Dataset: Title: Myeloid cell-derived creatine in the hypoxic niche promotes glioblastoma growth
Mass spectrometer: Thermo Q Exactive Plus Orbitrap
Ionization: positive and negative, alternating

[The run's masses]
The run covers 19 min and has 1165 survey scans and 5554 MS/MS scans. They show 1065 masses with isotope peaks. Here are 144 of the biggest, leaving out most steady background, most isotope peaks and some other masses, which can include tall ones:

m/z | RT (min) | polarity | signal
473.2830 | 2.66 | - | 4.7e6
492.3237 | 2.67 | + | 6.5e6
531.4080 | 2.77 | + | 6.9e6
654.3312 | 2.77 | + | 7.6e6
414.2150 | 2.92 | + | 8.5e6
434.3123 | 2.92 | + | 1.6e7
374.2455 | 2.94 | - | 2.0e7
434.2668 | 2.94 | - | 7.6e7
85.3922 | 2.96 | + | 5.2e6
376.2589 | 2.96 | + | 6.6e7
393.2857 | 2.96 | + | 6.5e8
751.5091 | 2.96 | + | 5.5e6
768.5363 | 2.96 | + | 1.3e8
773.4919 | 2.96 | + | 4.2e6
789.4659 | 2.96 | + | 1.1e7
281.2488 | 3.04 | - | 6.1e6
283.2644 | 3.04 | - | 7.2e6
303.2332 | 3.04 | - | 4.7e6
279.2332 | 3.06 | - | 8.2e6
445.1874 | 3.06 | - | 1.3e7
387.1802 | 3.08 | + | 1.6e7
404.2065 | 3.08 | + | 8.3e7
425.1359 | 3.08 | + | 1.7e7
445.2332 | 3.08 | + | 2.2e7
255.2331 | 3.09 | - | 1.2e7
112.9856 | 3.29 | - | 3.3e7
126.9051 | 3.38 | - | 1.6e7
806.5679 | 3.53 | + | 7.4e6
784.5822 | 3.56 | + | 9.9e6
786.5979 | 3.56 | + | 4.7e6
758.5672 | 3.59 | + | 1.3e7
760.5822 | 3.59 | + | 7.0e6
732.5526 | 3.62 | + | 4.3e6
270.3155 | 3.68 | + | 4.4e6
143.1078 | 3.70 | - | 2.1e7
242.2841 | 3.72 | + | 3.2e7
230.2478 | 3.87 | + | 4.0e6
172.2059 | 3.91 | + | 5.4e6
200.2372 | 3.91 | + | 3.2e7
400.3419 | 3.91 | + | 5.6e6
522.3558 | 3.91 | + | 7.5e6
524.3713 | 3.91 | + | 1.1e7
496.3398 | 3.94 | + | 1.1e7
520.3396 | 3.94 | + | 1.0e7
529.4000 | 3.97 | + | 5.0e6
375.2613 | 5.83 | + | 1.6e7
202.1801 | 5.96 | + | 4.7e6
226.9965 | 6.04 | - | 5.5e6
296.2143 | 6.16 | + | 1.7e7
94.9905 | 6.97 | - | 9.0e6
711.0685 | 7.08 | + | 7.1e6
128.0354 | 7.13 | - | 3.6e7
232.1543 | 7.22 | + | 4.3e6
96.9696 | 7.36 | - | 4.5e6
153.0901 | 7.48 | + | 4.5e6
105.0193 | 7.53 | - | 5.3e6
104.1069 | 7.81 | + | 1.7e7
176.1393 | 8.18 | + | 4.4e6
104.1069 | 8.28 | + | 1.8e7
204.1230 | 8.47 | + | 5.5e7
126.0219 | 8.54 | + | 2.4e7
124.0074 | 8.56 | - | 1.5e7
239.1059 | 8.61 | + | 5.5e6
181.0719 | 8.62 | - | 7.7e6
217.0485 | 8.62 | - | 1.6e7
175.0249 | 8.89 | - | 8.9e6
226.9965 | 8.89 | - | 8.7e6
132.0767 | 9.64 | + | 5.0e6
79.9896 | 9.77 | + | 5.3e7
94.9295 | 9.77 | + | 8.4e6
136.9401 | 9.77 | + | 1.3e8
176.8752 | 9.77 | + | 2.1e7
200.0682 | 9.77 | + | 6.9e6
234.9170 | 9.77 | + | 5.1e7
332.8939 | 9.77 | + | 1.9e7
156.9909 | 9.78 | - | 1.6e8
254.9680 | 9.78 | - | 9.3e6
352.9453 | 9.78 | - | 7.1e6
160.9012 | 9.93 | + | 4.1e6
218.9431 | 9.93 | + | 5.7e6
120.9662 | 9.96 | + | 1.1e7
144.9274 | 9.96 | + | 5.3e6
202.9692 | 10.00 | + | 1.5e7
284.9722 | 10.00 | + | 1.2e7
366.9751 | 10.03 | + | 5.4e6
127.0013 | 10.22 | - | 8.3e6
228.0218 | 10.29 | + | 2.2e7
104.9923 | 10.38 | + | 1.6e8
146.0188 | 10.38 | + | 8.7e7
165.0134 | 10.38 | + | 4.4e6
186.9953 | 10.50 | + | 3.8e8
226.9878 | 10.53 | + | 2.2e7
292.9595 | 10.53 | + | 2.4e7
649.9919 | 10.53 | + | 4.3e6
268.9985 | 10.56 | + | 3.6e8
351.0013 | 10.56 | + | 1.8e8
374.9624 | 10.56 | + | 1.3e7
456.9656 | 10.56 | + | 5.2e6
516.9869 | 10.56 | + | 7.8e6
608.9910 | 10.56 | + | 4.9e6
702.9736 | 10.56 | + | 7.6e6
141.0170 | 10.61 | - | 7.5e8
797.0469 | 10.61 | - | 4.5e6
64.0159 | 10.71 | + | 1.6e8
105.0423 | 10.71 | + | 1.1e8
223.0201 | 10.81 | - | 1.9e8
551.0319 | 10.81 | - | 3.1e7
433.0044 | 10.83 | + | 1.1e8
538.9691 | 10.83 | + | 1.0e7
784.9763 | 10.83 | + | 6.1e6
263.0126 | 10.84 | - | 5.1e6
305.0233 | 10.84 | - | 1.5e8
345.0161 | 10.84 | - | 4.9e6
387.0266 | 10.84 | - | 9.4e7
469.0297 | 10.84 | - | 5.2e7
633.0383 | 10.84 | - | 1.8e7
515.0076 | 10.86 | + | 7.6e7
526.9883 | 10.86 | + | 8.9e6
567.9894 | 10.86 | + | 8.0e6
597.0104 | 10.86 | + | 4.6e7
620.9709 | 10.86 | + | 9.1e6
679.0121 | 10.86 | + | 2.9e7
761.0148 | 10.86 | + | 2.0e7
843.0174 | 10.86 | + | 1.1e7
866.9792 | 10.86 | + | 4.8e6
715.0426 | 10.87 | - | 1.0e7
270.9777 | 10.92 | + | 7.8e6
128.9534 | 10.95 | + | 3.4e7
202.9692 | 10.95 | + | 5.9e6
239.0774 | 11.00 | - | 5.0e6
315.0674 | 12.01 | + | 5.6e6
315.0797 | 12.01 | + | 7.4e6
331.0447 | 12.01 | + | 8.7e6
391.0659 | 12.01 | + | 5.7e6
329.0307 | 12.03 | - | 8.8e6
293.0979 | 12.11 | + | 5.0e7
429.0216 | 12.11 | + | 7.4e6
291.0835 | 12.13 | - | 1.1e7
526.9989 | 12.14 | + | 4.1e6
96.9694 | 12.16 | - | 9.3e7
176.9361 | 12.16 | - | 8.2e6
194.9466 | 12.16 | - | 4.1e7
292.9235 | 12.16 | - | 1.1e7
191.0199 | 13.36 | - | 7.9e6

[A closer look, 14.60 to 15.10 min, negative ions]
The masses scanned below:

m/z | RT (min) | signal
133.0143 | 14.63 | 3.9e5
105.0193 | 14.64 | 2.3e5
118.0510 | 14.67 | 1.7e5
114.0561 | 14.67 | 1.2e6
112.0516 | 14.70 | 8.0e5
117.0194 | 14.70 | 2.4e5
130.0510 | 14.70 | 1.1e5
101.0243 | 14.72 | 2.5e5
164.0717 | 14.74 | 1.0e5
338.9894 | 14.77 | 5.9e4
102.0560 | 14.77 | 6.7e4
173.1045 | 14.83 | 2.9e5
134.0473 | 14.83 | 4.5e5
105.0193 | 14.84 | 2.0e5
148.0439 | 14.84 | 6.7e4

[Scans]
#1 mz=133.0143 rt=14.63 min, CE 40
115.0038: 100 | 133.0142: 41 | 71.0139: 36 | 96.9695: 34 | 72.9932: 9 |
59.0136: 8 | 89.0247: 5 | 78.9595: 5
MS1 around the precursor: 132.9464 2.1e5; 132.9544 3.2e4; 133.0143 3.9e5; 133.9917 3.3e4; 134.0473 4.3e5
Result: Ion formula C4H5O5-; adduct and structure open. (p = 1.00).
Peaks:
59.0136 = C2H3O2- (C2H2O3 lost)
71.0139 = C3H3O2- (CH2O3 lost)
72.9932 = C2HO3- (C2H4O2 lost)
89.0247 = C3H5O3- (CO2 lost)
115.0038 = C4H3O4- (H2O lost)
133.0142 = precursor

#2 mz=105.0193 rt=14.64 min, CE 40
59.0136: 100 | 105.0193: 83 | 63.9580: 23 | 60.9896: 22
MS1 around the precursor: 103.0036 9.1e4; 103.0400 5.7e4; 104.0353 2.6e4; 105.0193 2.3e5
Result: Ion formula C3H5O4-; adduct and structure open. (p = 1.00).
Peaks:
59.0136 = C2H3O2- (CH2O2 lost)
105.0193 = precursor

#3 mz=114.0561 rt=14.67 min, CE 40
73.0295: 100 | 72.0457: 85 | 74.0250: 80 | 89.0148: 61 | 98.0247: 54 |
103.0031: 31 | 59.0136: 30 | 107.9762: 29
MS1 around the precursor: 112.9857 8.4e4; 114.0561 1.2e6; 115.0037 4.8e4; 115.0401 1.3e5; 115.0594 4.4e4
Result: Ion C5H8NO2-, likely [M-H]- of C5H9NO2; structure open. (p = 0.89).
Peaks:
59.0136 = C2H3O2- (C3H5N lost)
72.0457 = C3H6NO- (C2H2O lost)
73.0295 = C3H5O2- (C2H3N lost)
74.0250 = C2H4NO2- (C3H4 lost)
98.0247 = C4H4NO2- (CH4 lost)
Ranked candidates for C5H9NO2 [M-H]-:
N-Methyldiacetamide, CC(=O)N(C)C(C)=O, p=0.06
2-(prop-1-en-2-ylamino)acetic acid, C=C(C)NCC(=O)O, p=0.06
N-hydroxy-N-prop-1-en-2-ylacetamide, C=C(C)N(O)C(C)=O, p=0.03
N-(2-oxopropyl)acetamide, CC(=O)CNC(C)=O, p=0.03
none of these, p=0.82

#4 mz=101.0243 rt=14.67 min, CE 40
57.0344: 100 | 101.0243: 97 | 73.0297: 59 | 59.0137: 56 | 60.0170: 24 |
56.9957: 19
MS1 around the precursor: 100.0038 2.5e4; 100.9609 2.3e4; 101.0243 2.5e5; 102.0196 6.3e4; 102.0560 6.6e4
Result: Ion formula C4H5O3-; adduct and structure open. (p = 1.00).
Peaks:
57.0344 = C3H5O- (CO2 lost)
59.0137 = C2H3O2- (C2H2O lost)
73.0297 = C3H5O2- (CO lost)
101.0243 = precursor

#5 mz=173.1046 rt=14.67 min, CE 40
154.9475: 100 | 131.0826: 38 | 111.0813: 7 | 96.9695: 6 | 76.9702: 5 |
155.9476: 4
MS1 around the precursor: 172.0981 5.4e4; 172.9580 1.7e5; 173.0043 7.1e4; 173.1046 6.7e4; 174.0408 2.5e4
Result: Ion formula probably C6H13N4O2-. A better scan would help confirm this. Some main peaks are unassigned, so the spectrum may be mixed. The spectrum may be mixed.

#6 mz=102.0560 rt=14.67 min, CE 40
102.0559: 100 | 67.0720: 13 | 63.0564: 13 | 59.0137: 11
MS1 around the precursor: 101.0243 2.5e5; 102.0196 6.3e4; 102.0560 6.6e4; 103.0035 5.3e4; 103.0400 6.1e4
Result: Ion C4H8NO2-, likely [M-H]- of C4H9NO2; structure open. The spectrum may be mixed.

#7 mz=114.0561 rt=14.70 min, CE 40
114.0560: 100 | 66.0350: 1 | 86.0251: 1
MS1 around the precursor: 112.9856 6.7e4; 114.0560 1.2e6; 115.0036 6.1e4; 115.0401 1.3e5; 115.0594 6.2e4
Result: Proline, O=C(O)C1CCCN1 or a close isomer (C5H9NO2, [M-H]-). (p = 0.95). Class: Carboxylic acids and derivatives.
Peaks:
66.0350 = C4H4N- (CH4O2 lost)
86.0251 = C3H4NO2- (C2H4 lost)
114.0560 = precursor
Ranked candidates for C5H9NO2 [M-H]-:
Proline, O=C(O)C1CCCN1, p=0.48
none of these, p=0.52

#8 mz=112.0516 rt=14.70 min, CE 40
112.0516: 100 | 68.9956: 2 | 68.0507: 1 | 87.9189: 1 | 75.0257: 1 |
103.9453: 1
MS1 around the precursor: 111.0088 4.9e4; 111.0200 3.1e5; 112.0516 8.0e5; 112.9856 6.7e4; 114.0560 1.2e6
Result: Ion formula probably C4H6N3O-.

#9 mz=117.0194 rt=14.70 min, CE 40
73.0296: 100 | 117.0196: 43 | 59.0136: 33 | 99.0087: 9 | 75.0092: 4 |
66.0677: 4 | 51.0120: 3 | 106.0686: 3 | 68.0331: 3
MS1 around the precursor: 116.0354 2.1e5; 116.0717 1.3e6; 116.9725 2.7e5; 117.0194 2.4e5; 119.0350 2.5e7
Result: Ion formula C4H5O4-; adduct and structure open. (p = 1.00).
Peaks:
59.0136 = C2H3O2- (C2H2O2 lost)
73.0296 = C3H5O2- (CO2 lost)
75.0092 = C2H3O3- (C2H2O lost)
99.0087 = C4H3O3- (H2O lost)
117.0196 = precursor

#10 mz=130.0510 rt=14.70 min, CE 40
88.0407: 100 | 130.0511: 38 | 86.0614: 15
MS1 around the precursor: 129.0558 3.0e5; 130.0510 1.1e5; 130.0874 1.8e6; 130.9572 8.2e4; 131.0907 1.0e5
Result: Ion C5H8NO3-, likely [M-H]- of C5H9NO3; structure open. (p = 0.98).
Peaks:
86.0614 = C4H8NO- (CO2 lost)
88.0407 = C3H6NO2- (C2H2O lost)
130.0511 = precursor
Ranked candidates for C5H9NO3 [M-H]-:
N-acetylalanine, CC(=O)NC(C)C(=O)O, p=0.25
none of these, p=0.75

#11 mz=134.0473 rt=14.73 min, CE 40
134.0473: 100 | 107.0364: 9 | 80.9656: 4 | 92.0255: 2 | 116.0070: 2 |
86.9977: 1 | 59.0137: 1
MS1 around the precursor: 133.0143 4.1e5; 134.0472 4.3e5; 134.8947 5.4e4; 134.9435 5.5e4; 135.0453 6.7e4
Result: Ion formula C5H4N5-; adduct and structure open. A better scan would help confirm this. (p = 0.98).
Peaks:
92.0255 = C4H2N3- (CH2N2 lost)
107.0364 = C4H3N4- (HCN lost)
134.0473 = precursor

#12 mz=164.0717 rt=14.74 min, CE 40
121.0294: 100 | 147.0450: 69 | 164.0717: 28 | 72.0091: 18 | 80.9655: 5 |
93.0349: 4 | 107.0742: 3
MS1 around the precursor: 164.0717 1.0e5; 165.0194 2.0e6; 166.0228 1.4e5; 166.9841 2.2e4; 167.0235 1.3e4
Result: Tentatively Phenylalanine, NC(Cc1ccccc1)C(=O)O (C9H11NO2, [M-H]-). (p = 0.54).
Peaks:
72.0091 = C2H2NO2- (C7H8 lost)
121.0294 = C7H5O2- (C2H5N lost)
147.0450 = C9H7O2- (NH3 lost)
164.0717 = precursor
Ranked candidates for C9H11NO2 [M-H]-:
Phenylalanine, NC(Cc1ccccc1)C(=O)O, p=0.54
none of these, p=0.46

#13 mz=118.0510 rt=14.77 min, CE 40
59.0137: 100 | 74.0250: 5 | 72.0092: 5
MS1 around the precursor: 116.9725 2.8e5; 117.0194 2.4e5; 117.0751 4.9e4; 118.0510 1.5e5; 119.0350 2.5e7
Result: Ion C4H8NO3-, likely [M-H]- of C4H9NO3; structure open. (p = 0.95).
Peaks:
59.0137 = C2H3O2- (C2H5NO lost)
72.0092 = C2H2NO2- (C2H6O lost)
74.0250 = C2H4NO2- (C2H4O lost)
Ranked candidates for C4H9NO3 [M-H]-:
threonine, CC(O)C(N)C(=O)O, p=0.44
N-hydroxy-N-(2-hydroxyethyl)acetamide, CC(=O)N(O)CCO, p=0.09
.gamma.-Amino-.beta.-hydroxybutyric acid, NCC(O)CC(=O)O, p=0.08
N-ethoxy-N-hydroxyacetamide, CCON(O)C(C)=O, p=0.08
N-hydroxy-N-(1-hydroxyethyl)acetamide, CC(=O)N(O)C(C)O, p=0.05
none of these, p=0.26

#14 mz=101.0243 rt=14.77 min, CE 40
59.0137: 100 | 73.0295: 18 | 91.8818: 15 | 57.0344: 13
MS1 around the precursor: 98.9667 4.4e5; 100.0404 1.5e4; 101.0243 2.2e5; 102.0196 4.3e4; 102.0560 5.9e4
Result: Ion formula C4H5O3-; adduct and structure open. (p = 1.00).
Peaks:
57.0344 = C3H5O- (CO2 lost)
59.0137 = C2H3O2- (C2H2O lost)
73.0295 = C3H5O2- (CO lost)

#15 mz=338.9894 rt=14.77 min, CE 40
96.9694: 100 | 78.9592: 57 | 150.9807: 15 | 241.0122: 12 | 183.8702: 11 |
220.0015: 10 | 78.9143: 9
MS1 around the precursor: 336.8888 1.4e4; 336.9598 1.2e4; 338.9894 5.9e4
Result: Ion C6H13O12P2-, likely [M-H]- of C6H14O12P2; structure open. (p = 0.97).
Peaks:
78.9592 = O3P-
96.9694 = H2O4P-
150.9807 = C3H4O5P-
241.0122 = C6H10O8P- (H3PO4 lost)

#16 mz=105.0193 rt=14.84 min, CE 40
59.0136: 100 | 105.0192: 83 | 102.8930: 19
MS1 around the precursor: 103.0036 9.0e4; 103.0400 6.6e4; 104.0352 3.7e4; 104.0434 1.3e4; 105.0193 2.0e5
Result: Ion formula C3H5O4-; adduct and structure open. (p = 1.00).
Peaks:
59.0136 = C2H3O2- (CH2O2 lost)
105.0192 = precursor

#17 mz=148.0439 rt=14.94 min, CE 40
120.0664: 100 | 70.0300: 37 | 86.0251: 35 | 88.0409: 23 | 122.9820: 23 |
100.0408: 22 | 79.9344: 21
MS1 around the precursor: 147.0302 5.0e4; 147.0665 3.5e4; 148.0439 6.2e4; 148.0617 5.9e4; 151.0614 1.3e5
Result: Ion formula C5H10NO2S-; adduct and structure open. Some main peaks are unassigned, so the spectrum may be mixed.

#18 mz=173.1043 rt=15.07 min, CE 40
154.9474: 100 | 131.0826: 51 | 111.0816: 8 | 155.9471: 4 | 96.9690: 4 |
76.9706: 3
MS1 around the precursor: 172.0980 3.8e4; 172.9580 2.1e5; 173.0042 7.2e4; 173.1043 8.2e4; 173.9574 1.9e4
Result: Ion formula C6H13N4O2-; adduct and structure open. Some main peaks are unassigned, so the spectrum may be mixed. The spectrum may be mixed.

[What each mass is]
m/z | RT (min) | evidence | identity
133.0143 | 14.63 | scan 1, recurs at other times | C4H5O5- (perhaps background, or a peak's tail)
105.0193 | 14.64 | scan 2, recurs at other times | C3H5O4- (perhaps background, or a peak's tail)
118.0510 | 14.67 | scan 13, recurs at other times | probably C4H9NO3 [M-H]- (perhaps background, or a peak's tail)
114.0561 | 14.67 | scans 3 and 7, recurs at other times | Proline or an isomer, C5H9NO2 [M-H]- (perhaps background, or a peak's tail)
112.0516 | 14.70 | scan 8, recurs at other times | tentatively C4H6N3O- (perhaps background, or a peak's tail)
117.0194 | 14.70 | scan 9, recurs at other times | C4H5O4- (perhaps background, or a peak's tail)
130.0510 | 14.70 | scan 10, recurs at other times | probably C5H9NO3 [M-H]- (perhaps background, or a peak's tail)
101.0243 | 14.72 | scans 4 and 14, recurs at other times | C4H5O3- (perhaps background, or a peak's tail)
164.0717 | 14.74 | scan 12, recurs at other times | tentatively Phenylalanine, C9H11NO2 [M-H]- (perhaps background, or a peak's tail)
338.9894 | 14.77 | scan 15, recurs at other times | probably C6H14O12P2 [M-H]- (perhaps background, or a peak's tail)
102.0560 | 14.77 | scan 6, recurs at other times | probably C4H9NO2 [M-H]- (the spectrum may be mixed) (perhaps background, or a peak's tail)
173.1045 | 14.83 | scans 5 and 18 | tentatively C6H13N4O2- (the spectrum may be mixed)
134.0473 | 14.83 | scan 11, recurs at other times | probably C5H4N5- (perhaps background, or a peak's tail)
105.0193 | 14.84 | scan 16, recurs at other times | C3H5O4- (perhaps background, or a peak's tail)
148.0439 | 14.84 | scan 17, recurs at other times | probably C5H10NO2S- (the spectrum may be mixed) (perhaps background, or a peak's tail)